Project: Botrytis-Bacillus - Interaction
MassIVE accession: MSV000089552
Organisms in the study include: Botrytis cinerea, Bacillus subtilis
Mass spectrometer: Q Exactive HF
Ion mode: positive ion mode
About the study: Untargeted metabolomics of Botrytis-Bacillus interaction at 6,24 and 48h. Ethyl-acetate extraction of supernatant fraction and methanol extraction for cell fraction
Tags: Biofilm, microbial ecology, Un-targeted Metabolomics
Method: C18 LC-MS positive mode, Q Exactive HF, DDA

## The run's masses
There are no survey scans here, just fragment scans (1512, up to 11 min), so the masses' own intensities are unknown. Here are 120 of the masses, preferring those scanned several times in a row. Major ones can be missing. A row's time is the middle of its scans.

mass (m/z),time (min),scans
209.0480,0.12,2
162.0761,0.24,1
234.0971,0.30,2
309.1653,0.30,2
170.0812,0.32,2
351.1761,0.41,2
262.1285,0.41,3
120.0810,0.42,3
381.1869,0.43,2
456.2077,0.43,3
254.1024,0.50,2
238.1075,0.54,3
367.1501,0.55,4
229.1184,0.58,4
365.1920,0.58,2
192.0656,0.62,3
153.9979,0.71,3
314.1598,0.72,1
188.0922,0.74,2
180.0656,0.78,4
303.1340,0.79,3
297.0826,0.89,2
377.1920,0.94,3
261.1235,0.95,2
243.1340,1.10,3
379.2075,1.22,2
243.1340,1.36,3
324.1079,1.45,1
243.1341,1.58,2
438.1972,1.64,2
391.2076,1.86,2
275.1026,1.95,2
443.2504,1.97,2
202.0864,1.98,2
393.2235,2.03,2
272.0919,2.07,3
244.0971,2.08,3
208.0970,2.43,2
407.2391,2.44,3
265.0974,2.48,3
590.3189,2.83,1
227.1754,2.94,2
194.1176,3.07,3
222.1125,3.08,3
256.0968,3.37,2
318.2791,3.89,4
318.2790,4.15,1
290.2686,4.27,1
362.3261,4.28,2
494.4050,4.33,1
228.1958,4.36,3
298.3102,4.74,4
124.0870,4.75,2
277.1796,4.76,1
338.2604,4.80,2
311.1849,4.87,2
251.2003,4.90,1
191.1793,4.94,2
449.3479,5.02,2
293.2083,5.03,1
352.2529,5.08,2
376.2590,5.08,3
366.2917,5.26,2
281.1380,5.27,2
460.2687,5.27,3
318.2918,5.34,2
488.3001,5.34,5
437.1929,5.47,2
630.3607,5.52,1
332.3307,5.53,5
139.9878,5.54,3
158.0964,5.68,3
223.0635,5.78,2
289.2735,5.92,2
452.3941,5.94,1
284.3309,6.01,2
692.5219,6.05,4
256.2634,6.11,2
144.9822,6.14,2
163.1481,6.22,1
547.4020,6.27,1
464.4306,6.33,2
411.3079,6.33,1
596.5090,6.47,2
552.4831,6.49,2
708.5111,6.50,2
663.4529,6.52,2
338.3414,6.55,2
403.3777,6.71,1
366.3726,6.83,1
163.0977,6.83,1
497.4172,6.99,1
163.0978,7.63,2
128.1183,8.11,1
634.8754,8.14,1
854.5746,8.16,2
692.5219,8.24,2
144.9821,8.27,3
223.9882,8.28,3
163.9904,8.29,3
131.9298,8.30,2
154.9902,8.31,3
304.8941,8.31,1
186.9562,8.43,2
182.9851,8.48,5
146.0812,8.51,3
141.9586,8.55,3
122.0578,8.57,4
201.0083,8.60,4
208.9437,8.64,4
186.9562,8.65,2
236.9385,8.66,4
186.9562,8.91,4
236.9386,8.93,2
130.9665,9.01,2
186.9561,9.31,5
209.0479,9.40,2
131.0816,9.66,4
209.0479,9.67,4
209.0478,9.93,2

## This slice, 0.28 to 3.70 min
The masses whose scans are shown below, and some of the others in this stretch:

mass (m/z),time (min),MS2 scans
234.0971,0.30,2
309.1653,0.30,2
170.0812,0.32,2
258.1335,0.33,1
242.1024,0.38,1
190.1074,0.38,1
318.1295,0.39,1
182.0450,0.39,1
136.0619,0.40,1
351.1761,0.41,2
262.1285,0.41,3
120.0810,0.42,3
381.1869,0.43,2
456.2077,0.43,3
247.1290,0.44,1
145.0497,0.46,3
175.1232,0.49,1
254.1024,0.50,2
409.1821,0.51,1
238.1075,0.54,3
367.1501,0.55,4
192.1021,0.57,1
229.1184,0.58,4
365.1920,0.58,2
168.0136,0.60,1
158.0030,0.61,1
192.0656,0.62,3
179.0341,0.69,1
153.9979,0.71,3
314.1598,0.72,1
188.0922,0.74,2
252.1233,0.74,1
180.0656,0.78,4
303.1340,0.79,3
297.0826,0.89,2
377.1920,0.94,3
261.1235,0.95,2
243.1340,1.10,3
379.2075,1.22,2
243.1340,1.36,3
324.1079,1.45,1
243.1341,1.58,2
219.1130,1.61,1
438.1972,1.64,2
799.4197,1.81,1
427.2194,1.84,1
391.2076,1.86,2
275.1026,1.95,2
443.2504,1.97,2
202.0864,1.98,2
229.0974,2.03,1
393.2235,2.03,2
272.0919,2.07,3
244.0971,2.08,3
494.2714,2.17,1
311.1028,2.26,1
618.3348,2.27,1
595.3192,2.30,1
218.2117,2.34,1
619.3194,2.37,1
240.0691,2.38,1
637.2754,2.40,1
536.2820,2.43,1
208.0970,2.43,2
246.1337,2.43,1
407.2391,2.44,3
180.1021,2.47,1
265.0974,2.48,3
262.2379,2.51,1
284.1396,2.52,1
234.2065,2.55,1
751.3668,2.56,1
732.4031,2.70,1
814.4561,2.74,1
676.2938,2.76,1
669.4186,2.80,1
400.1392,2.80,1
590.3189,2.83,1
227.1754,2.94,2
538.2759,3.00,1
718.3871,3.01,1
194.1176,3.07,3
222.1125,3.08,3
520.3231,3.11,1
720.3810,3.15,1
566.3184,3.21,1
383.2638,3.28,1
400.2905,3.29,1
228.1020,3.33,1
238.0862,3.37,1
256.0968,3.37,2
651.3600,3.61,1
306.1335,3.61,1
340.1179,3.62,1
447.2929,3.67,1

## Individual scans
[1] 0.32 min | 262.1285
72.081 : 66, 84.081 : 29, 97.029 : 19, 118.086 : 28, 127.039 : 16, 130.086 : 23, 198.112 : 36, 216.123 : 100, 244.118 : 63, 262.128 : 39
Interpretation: Ion formula C11H20NO6+; adduct and structure open. Class: Carboxylic acids and derivatives.
Peak formulas, by exact mass: 262.128 precursor; 244.118 C11H18NO5+ (loss of H2O); 216.123 C10H18NO4+ (loss of CH2O2); 198.112 C10H16NO3+ (loss of CH2O2 + H2O); 130.086 C6H12NO2+; 127.039 C6H7O3+; 118.086 C5H12NO2+; 97.029 C5H5O2+; 84.081 C5H10N+; 72.081 C4H10N+

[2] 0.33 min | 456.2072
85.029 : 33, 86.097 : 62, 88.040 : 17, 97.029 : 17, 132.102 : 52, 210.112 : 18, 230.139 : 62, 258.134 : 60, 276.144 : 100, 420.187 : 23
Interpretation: Ion C18H34NO12+, likely [M+H]+ of C18H33NO12; structure open.
Peak formulas, by exact mass: 420.187 C18H30NO10+ (loss of 2 H2O); 276.144 C12H22NO6+; 258.134 C12H20NO5+; 230.139 C11H20NO4+; 210.112 C11H16NO3+; 132.102 C6H14NO2+; 97.029 C5H5O2+; 88.040 C3H6NO2+; 86.097 C5H12N+; 85.029 C4H5O2+

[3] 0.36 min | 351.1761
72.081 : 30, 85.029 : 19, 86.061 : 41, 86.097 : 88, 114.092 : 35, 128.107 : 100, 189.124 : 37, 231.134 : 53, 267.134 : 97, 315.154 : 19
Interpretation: Ion C14H27N2O8+, likely [M+H]+ of C14H26N2O8; structure open. Class: Carboxylic acids and derivatives.
Peak formulas, by exact mass: 267.134 C13H19N2O4+; 231.134 C10H19N2O4+; 189.124 C8H17N2O3+; 128.107 C7H14NO+; 114.092 C6H12NO+; 86.097 C5H12N+; 86.061 C4H8NO+; 85.029 C4H5O2+; 72.081 C4H10N+

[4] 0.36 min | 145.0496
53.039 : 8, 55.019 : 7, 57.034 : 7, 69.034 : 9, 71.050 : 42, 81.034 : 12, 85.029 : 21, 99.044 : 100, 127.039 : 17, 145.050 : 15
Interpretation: Level 3: related to the [M+H-H2O]+ ion of Monomethyl glutaric acid, COC(=O)CCCC(=O)O, with +O (+15.9949 Da). Ion formula C6H9O4+. Reads as an extra oxygen (hydroxylated or oxidized form). The link is tentative.
Peak formulas, by exact mass: 145.050 precursor; 127.039 C6H7O3+ (loss of H2O); 99.044 C5H7O2+ (loss of CH2O2); 85.029 C4H5O2+ (loss of C2H4O2); 81.034 C5H5O+ (loss of CH2O2 + H2O); 71.050 C4H7O+ (loss of C2H2O3); 69.034 C4H5O+ (loss of C2H4O3); 57.034 C3H5O+ (loss of C3H4O3); 55.019 C3H3O+ (loss of C3H6O3); 53.039 C4H5+ (loss of C2H4O4)

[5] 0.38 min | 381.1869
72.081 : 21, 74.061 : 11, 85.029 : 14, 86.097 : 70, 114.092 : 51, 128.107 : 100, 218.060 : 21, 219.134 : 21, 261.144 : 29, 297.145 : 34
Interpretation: Ion C15H29N2O9+, likely [M+H]+ of C15H28N2O9; structure open.
Peak formulas, by exact mass: 297.145 C14H21N2O5+; 219.134 C9H19N2O4+; 128.107 C7H14NO+; 114.092 C6H12NO+; 86.097 C5H12N+; 85.029 C4H5O2+; 74.061 C3H8NO+; 72.081 C4H10N+

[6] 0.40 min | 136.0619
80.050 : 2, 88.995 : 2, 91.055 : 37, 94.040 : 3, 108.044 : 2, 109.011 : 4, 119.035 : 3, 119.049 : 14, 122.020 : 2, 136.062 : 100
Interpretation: Ion formula C5H6N5+; adduct and structure open.

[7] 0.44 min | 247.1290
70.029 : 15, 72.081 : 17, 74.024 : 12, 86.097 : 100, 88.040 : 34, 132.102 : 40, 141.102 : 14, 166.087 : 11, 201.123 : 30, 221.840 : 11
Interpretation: Ion C10H19N2O5+, likely [M+H]+ of C10H18N2O5; structure open.
Candidates for C10H18N2O5 [M+H]+, with the chance of each: beta-Aspartylleucine, CC(C)CC(NC(=O)CC(N)C(=O)O)C(=O)O (0.43); Asp-Ile, CCC(C)C(NC(=O)C(N)CC(=O)O)C(=O)O (0.03); not listed (0.54)
Peak formulas, by exact mass: 201.123 C9H17N2O3+ (loss of CH2O2); 166.087 C9H12NO2+; 141.102 C7H13N2O+; 132.102 C6H14NO2+; 88.040 C3H6NO2+; 86.097 C5H12N+; 74.024 C2H4NO2+; 72.081 C4H10N+; 70.029 C3H4NO+

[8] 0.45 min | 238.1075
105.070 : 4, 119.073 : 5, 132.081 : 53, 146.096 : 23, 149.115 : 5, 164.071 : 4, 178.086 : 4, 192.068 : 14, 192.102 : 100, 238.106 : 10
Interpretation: Level 3: C12H15NO4 | [M+H]+ | CC(NC(Cc1ccccc1)C(=O)O)C(=O)O or isomer.
Peak formulas, by exact mass: 238.106 precursor; 192.102 C11H14NO2+ (loss of CH2O2); 178.086 C10H12NO2+ (loss of C2H4O2); 132.081 C9H10N+; 105.070 C8H9+

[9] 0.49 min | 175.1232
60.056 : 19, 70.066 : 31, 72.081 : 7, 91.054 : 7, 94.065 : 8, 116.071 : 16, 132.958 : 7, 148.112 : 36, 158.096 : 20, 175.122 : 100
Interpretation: Ion formula C11H15N2+; adduct and structure open.
Peak formulas, by exact mass: 175.122 precursor; 158.096 C11H12N+ (loss of NH3); 148.112 C10H14N+ (loss of HCN); 94.065 C6H8N+ (loss of C5H7N); 91.054 C7H7+ (loss of C4H8N2); 72.081 C4H10N+; 70.066 C4H8N+

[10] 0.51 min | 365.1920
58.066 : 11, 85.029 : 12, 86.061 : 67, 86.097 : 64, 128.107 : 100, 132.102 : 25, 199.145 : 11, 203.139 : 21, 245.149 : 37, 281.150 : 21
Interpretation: Ion C15H29N2O8+, likely [M+H]+ of C15H28N2O8; structure open. Class: Carboxylic acids and derivatives.
Peak formulas, by exact mass: 281.150 C14H21N2O4+; 245.149 C11H21N2O4+; 203.139 C9H19N2O3+; 199.145 C10H19N2O2+; 132.102 C6H14NO2+; 128.107 C7H14NO+; 86.097 C5H12N+; 86.061 C4H8NO+; 85.029 C4H5O2+; 58.066 C3H8N+

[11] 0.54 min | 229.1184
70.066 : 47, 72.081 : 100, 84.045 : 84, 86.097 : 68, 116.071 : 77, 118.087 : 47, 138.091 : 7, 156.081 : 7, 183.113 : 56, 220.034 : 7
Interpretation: Ion formula C10H17N2O4+; adduct and structure open. Class: Carboxylic acids and derivatives.
Peak formulas, by exact mass: 183.113 C9H15N2O2+ (loss of CH2O2); 138.091 C8H12NO+ (loss of C2H5NO3); 118.087 C5H12NO2+; 116.071 C5H10NO2+; 86.097 C5H12N+; 84.045 C4H6NO+; 72.081 C4H10N+; 70.066 C4H8N+

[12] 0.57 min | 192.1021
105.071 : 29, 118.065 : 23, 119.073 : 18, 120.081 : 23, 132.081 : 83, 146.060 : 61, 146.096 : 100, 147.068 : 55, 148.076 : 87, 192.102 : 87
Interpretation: Ion formula C11H14NO2+; adduct and structure open. May be an in-source fragment.
Peak formulas, by exact mass: 192.102 precursor; 148.076 C9H10NO+ (loss of C2H4O); 147.068 C9H9NO+•; 146.096 C10H12N+ (loss of CH2O2); 146.060 C9H8NO+ (loss of C2H6O); 132.081 C9H10N+ (loss of C2H4O2); 120.081 C8H10N+ (loss of C3H4O2); 119.073 C8H9N+•; 118.065 C8H8N+ (loss of C3H6O2); 105.071 C8H9+ (loss of C3H5NO2)

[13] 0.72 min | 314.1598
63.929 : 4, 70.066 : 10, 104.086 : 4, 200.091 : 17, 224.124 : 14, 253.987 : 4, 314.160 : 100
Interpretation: Tentative composition C15H24NO6+. Another ion of the same compound would help confirm this.
Peak formulas, by exact mass: 314.160 precursor; 200.091 C9H14NO4+; 70.066 C4H8N+

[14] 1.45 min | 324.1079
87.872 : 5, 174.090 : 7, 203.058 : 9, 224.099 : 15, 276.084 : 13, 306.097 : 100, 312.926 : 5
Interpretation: Ion formula C15H18NO7+; adduct and structure open. A better scan would help confirm this.

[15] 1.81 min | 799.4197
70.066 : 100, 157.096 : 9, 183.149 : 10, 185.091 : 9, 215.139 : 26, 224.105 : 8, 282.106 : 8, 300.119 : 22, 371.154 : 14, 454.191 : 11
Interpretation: Small ions: 70.066 C4H8N+. Possible markers: 70.066 (proline immonium). Formula: undetermined. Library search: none.

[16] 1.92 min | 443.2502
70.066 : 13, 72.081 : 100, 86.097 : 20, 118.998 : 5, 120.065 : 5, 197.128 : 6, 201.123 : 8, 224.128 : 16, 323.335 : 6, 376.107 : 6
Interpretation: Ion C20H35N4O7+, likely [M+H]+ of C20H34N4O7; structure open.
Candidates, with the chance of each: CCC(C)C(NC(=O)C1CCC(=O)N1)C(=O)NC(C(=O)NC(C(=O)O)C(C)O)C(C)C as [M+H]+ (in silico) (0.17); CCC(C)C(NC(=O)C(N)CCC(=O)O)C(=O)NC(C(=O)NC(C(=O)O)C(C)O)C(C)C as [M+H-H2O]+ (in silico) (0.03); not listed (0.80)
Peak formulas, by exact mass: 224.128 C10H16N4O2+•; 120.065 C4H10NO3+; 118.998 C3H3O5+; 86.097 C5H12N+; 72.081 C4H10N+; 70.066 C4H8N+

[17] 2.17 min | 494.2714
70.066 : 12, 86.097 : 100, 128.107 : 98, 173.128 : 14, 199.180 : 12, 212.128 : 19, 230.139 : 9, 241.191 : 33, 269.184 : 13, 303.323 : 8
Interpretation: Tentative composition C21H40N3O10+.
Peak formulas, by exact mass: 241.191 C13H25N2O2+; 230.139 C11H20NO4+; 212.128 C11H18NO3+; 199.180 C11H23N2O+; 173.128 C8H17N2O2+; 128.107 C7H14NO+; 86.097 C5H12N+; 70.066 C4H8N+

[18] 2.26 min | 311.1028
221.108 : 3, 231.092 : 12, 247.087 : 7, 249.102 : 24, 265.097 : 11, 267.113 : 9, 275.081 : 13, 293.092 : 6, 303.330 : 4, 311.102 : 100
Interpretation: Ion C17H15N2O4+, likely [M+H]+ of C17H14N2O4; structure open. A better scan would help confirm this.
Peak formulas, by exact mass: 311.102 precursor; 293.092 C17H13N2O3+ (loss of H2O); 267.113 C16H15N2O2+ (loss of CO2); 265.097 C16H13N2O2+ (loss of CH2O2); 249.102 C16H13N2O+ (loss of CH2O3); 247.087 C16H11N2O+ (loss of CH2O2 + H2O); 231.092 C16H11N2+ (loss of CH4O4); 221.108 C15H13N2+ (loss of C2H2O4)

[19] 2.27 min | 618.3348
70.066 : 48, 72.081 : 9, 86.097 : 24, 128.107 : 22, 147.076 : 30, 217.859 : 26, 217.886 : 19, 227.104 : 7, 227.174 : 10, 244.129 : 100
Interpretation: Small ions: 147.076 C5H11N2O3+, 128.107 C7H14NO+, 86.097 C5H12N+, 72.081 C4H10N+, 70.066 C4H8N+. Possible markers: 86.097 (leucine or isoleucine immonium), 70.066 (proline immonium). Formula: undetermined. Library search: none.

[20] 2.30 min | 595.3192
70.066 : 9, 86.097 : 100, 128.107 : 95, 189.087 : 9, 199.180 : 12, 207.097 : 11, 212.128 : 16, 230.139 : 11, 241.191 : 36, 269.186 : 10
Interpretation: Small ions: 128.107 C7H14NO+, 86.097 C5H12N+, 70.066 C4H8N+. Possible markers: 86.097 (leucine or isoleucine immonium). Formula: undetermined. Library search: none.

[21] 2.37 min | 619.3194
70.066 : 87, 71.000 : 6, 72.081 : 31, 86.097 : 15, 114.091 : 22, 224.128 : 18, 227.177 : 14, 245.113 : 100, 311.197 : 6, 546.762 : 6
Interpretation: Small ions: 114.091 C6H12NO+, 86.097 C5H12N+, 72.081 C4H10N+, 70.066 C4H8N+. Possible markers: 86.097 (leucine or isoleucine immonium), 70.066 (proline immonium). Formula candidates: C30H48N2NaO10+ 0.33. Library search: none.

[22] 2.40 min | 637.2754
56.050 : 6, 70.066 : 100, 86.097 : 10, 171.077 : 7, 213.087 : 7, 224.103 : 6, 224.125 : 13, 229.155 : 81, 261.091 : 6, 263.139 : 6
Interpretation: Small ions: 171.077 C7H11N2O3+, 86.097 C5H12N+, 70.066 C4H8N+, 56.050 C3H6N+. Possible markers: 70.066 (proline immonium). Formula: undetermined. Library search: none.

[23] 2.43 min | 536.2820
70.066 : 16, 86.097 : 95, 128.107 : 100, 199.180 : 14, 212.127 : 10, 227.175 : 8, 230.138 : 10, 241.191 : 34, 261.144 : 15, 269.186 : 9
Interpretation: Small ions: 128.107 C7H14NO+, 86.097 C5H12N+, 70.066 C4H8N+. Possible markers: 86.097 (leucine or isoleucine immonium), 70.066 (proline immonium). Formula: undetermined. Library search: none.

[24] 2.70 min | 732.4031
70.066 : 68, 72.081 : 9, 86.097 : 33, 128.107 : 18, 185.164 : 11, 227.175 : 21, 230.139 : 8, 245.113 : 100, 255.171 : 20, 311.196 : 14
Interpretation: Small ions: 128.107 C7H14NO+, 86.097 C5H12N+, 72.081 C4H10N+, 70.066 C4H8N+. Possible markers: 86.097 (leucine or isoleucine immonium), 70.066 (proline immonium). Formula: undetermined. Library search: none.

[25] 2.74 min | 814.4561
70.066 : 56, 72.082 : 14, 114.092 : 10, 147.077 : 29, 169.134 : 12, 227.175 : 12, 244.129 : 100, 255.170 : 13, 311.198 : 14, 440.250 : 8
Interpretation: Tentative composition C37H64N7O13+.
Peak formulas, by exact mass: 255.170 C11H21N5O2+•; 244.129 C10H18N3O4+; 169.134 C9H17N2O+; 147.077 C5H11N2O3+; 114.092 C6H12NO+; 72.082 C4H10N+; 70.066 C4H8N+

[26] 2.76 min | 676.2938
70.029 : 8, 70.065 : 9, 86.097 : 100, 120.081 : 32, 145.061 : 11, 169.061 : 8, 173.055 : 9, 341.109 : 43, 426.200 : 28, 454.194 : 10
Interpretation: Small ions: 169.061 C7H9N2O3+, 145.061 C5H9N2O3+, 120.081 C8H10N+, 86.097 C5H12N+, 70.065 C4H8N+, 70.029 C3H4NO+. Possible markers: 120.081 (phenylalanine immonium), 86.097 (leucine or isoleucine immonium). Formula: undetermined. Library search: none.

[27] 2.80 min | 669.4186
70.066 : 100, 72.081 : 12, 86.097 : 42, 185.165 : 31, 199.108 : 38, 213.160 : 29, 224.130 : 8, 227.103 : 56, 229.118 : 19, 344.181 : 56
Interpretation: Small ions: 86.097 C5H12N+, 72.081 C4H10N+, 70.066 C4H8N+. Possible markers: 86.097 (leucine or isoleucine immonium), 70.066 (proline immonium). Formula: undetermined. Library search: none.

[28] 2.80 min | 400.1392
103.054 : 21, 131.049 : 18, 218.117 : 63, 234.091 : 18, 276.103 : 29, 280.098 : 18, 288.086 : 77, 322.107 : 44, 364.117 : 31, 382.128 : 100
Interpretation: Ion C21H22NO7+, likely [M+H]+ of C21H21NO7; structure open.

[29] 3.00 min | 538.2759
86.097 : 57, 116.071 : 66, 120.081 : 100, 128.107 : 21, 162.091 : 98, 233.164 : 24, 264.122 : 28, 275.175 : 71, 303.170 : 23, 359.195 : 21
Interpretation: Ion C26H40N3O9+, likely [M+H]+ of C26H39N3O9; structure open. Class: Carboxylic acids and derivatives.
Candidates for C26H39N3O9 [M+H]+, with the chance of each: CC(C)CC(NC(=O)C(Cc1ccccc1)NCC(=O)C(O)C(O)C(O)CO)C(=O)N1CCCC1C(=O)O (in silico) (0.12); CC(C)CC(NC(=O)C(Cc1ccccc1)NC1OC(CO)C(O)C(O)C1O)C(=O)N1CCCC1C(=O)O (in silico) (0.03); not listed (0.85)
Peak formulas, by exact mass: 359.195 C17H29NO7+•; 303.170 C17H23N2O3+; 162.091 C10H12NO+; 128.107 C7H14NO+; 120.081 C8H10N+; 116.071 C5H10NO2+; 86.097 C5H12N+

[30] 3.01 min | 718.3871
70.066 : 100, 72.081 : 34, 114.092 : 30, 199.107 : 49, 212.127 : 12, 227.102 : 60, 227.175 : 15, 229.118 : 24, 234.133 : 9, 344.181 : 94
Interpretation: Small ions: 114.092 C6H12NO+, 72.081 C4H10N+, 70.066 C4H8N+. Possible markers: 70.066 (proline immonium). Formula: undetermined. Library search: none.

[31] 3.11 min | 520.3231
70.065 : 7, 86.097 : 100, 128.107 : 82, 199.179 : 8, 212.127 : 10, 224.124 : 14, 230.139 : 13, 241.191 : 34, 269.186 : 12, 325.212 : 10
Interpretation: Small ions: 128.107 C7H14NO+, 86.097 C5H12N+, 70.065 C4H8N+. Possible markers: 86.097 (leucine or isoleucine immonium). Formula: undetermined. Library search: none.

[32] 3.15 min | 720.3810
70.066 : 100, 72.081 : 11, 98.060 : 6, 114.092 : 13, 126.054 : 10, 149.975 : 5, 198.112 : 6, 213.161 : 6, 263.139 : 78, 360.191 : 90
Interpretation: Ion C35H54N5O11+, likely [M+H]+ of C35H53N5O11; structure open.
Peak formulas, by exact mass: 360.191 C19H26N3O4+; 213.161 C11H21N2O2+; 198.112 C10H16NO3+; 126.054 C6H8NO2+; 114.092 C6H12NO+; 98.060 C5H8NO+; 72.081 C4H10N+; 70.066 C4H8N+

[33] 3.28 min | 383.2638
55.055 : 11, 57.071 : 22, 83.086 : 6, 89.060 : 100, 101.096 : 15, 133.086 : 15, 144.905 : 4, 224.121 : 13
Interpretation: Tentatively CCCCOCCOCCOCCOCCOCCOCCOCCO (C18H38O8, [M+H]+). Class: Organooxygen compounds.
Candidates for C18H38O8 [M+H]+, with the chance of each: CCCCOCCOCCOCCOCCOCCOCCOCCO (0.61); not listed (0.39)
Peak formulas, by exact mass: 133.086 C6H13O3+; 101.096 C6H13O+; 89.060 C4H9O2+; 83.086 C6H11+; 57.071 C4H9+; 55.055 C4H7+

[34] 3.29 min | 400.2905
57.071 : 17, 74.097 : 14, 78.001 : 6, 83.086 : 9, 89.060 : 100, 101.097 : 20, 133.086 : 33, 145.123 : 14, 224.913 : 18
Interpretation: Comes out with scan 33, and the two masses fit one molecule, C18H38O8, as [M+H]+ there and [M+NH4]+ here. [M+NH4]+ of C18H38O8, probably CCCCOCCOCCOCCOCCOCCOCCOCCO. Class: Organooxygen compounds.
Candidates for C18H38O8 [M+NH4]+, with the chance of each: CCCCOCCOCCOCCOCCOCCOCCOCCO (0.70); not listed (0.30)
Peak formulas, by exact mass: 145.123 C8H17O2+; 133.086 C6H13O3+; 101.097 C6H13O+; 89.060 C4H9O2+; 83.086 C6H11+; 57.071 C4H9+

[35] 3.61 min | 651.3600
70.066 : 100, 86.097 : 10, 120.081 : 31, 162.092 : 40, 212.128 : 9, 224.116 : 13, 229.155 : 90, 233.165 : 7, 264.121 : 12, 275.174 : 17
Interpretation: Small ions: 120.081 C8H10N+, 86.097 C5H12N+, 70.066 C4H8N+. Possible markers: 120.081 (phenylalanine immonium), 70.066 (proline immonium). Formula: undetermined. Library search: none.

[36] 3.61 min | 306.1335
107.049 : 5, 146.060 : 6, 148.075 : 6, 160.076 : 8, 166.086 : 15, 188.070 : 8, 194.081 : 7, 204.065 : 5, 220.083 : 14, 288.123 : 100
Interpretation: Ion C16H20NO5+, likely [M+H]+ of C16H19NO5; structure open.

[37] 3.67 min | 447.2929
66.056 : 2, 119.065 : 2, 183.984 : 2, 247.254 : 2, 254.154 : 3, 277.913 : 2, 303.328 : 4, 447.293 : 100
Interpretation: Ion formula C21H44NaO8+; adduct and structure open. Another ion of the same compound would help confirm this.

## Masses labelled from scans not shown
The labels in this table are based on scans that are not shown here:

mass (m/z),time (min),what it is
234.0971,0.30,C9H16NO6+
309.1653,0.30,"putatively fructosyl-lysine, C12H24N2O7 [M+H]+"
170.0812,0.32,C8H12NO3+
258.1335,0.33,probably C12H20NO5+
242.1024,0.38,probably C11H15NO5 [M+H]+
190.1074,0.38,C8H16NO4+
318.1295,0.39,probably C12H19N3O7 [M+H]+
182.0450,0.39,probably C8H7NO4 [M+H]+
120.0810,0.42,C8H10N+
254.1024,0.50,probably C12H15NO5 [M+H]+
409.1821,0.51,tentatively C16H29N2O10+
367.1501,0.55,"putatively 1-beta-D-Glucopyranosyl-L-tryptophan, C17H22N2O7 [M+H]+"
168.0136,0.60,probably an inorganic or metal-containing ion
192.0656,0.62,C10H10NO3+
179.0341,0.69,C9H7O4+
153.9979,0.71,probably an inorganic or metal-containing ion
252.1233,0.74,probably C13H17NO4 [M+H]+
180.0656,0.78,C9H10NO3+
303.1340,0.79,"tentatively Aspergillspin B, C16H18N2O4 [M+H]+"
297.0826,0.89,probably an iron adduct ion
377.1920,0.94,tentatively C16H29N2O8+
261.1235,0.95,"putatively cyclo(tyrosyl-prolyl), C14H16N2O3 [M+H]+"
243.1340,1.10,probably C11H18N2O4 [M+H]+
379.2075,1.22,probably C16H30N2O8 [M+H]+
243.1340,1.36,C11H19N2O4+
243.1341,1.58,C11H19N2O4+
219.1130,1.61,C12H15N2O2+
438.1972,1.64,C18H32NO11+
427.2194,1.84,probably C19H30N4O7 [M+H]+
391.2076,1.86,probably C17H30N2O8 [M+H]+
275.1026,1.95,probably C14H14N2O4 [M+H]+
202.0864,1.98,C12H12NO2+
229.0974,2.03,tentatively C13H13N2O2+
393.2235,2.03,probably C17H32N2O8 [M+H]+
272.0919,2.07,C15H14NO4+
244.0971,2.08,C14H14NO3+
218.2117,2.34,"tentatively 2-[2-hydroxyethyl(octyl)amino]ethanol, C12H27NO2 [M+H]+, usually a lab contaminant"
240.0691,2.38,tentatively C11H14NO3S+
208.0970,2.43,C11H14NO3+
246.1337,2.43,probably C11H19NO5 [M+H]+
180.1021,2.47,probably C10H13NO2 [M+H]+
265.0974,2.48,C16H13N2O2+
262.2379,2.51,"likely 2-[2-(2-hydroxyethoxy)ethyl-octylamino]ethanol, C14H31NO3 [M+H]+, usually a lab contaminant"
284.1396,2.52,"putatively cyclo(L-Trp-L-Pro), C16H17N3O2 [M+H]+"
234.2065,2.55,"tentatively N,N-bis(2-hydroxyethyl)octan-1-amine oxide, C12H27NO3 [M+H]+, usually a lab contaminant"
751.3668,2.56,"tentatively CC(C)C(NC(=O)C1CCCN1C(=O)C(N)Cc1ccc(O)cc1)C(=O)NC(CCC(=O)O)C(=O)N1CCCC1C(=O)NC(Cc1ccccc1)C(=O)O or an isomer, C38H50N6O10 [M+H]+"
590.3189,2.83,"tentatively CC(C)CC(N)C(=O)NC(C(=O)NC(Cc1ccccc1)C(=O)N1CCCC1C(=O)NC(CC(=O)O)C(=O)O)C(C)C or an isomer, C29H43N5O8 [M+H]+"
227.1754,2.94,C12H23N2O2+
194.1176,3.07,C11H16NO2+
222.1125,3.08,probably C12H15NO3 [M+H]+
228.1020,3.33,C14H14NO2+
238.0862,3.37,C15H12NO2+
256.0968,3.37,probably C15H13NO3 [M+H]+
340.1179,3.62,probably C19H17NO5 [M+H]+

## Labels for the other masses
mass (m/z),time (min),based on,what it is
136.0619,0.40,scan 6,probably C5H6N5+
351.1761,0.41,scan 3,probably C14H26N2O8 [M+H]+
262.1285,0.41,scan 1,C11H20NO6+
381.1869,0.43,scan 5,probably C15H28N2O9 [M+H]+
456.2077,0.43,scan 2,probably C18H33NO12 [M+H]+
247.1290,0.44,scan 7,probably C10H18N2O5 [M+H]+
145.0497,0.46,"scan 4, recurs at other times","C6H9O4+ (perhaps background, or a peak's tail)"
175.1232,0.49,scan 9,C11H15N2+
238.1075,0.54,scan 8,"tentatively CC(NC(Cc1ccccc1)C(=O)O)C(=O)O or an isomer, C12H15NO4 [M+H]+"
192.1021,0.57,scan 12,C11H14NO2+
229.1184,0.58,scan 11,C10H17N2O4+
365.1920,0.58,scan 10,probably C15H28N2O8 [M+H]+
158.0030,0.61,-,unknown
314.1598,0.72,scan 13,tentatively C15H24NO6+
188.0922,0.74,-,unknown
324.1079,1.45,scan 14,probably C15H18NO7+
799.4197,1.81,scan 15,unknown
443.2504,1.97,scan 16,probably C20H34N4O7 [M+H]+
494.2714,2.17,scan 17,tentatively C21H40N3O10+
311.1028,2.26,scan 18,probably C17H14N2O4 [M+H]+
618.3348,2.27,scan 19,unknown
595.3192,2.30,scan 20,unknown
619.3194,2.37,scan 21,unknown
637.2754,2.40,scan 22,unknown
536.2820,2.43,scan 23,unknown
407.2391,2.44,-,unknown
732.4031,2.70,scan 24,unknown
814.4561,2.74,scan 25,tentatively C37H64N7O13+
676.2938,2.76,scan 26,unknown
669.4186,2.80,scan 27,unknown
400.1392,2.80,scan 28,probably C21H21NO7 [M+H]+
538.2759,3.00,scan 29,probably C26H39N3O9 [M+H]+
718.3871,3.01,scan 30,unknown
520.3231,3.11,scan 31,unknown
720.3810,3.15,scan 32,probably C35H53N5O11 [M+H]+
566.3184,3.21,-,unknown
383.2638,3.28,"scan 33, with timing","probably [M+H]+ of the molecule that gives 400.2905 (likely CCCCOCCOCCOCCOCCOCCOCCOCCO), usually a lab contaminant"
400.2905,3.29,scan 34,"likely CCCCOCCOCCOCCOCCOCCOCCOCCO, C18H38O8 [M+NH4]+, usually a lab contaminant"
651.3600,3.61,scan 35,unknown
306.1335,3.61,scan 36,probably C16H19NO5 [M+H]+
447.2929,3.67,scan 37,probably C21H44NaO8+

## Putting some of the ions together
- At 3.29 min, 2 masses probably come from one molecule, likely CCCCOCCOCCOCCOCCOCCOCCOCCO (C18H38O8), usually a lab contaminant: 400.2905 [M+NH4]+ and 383.2638 [M+H]+.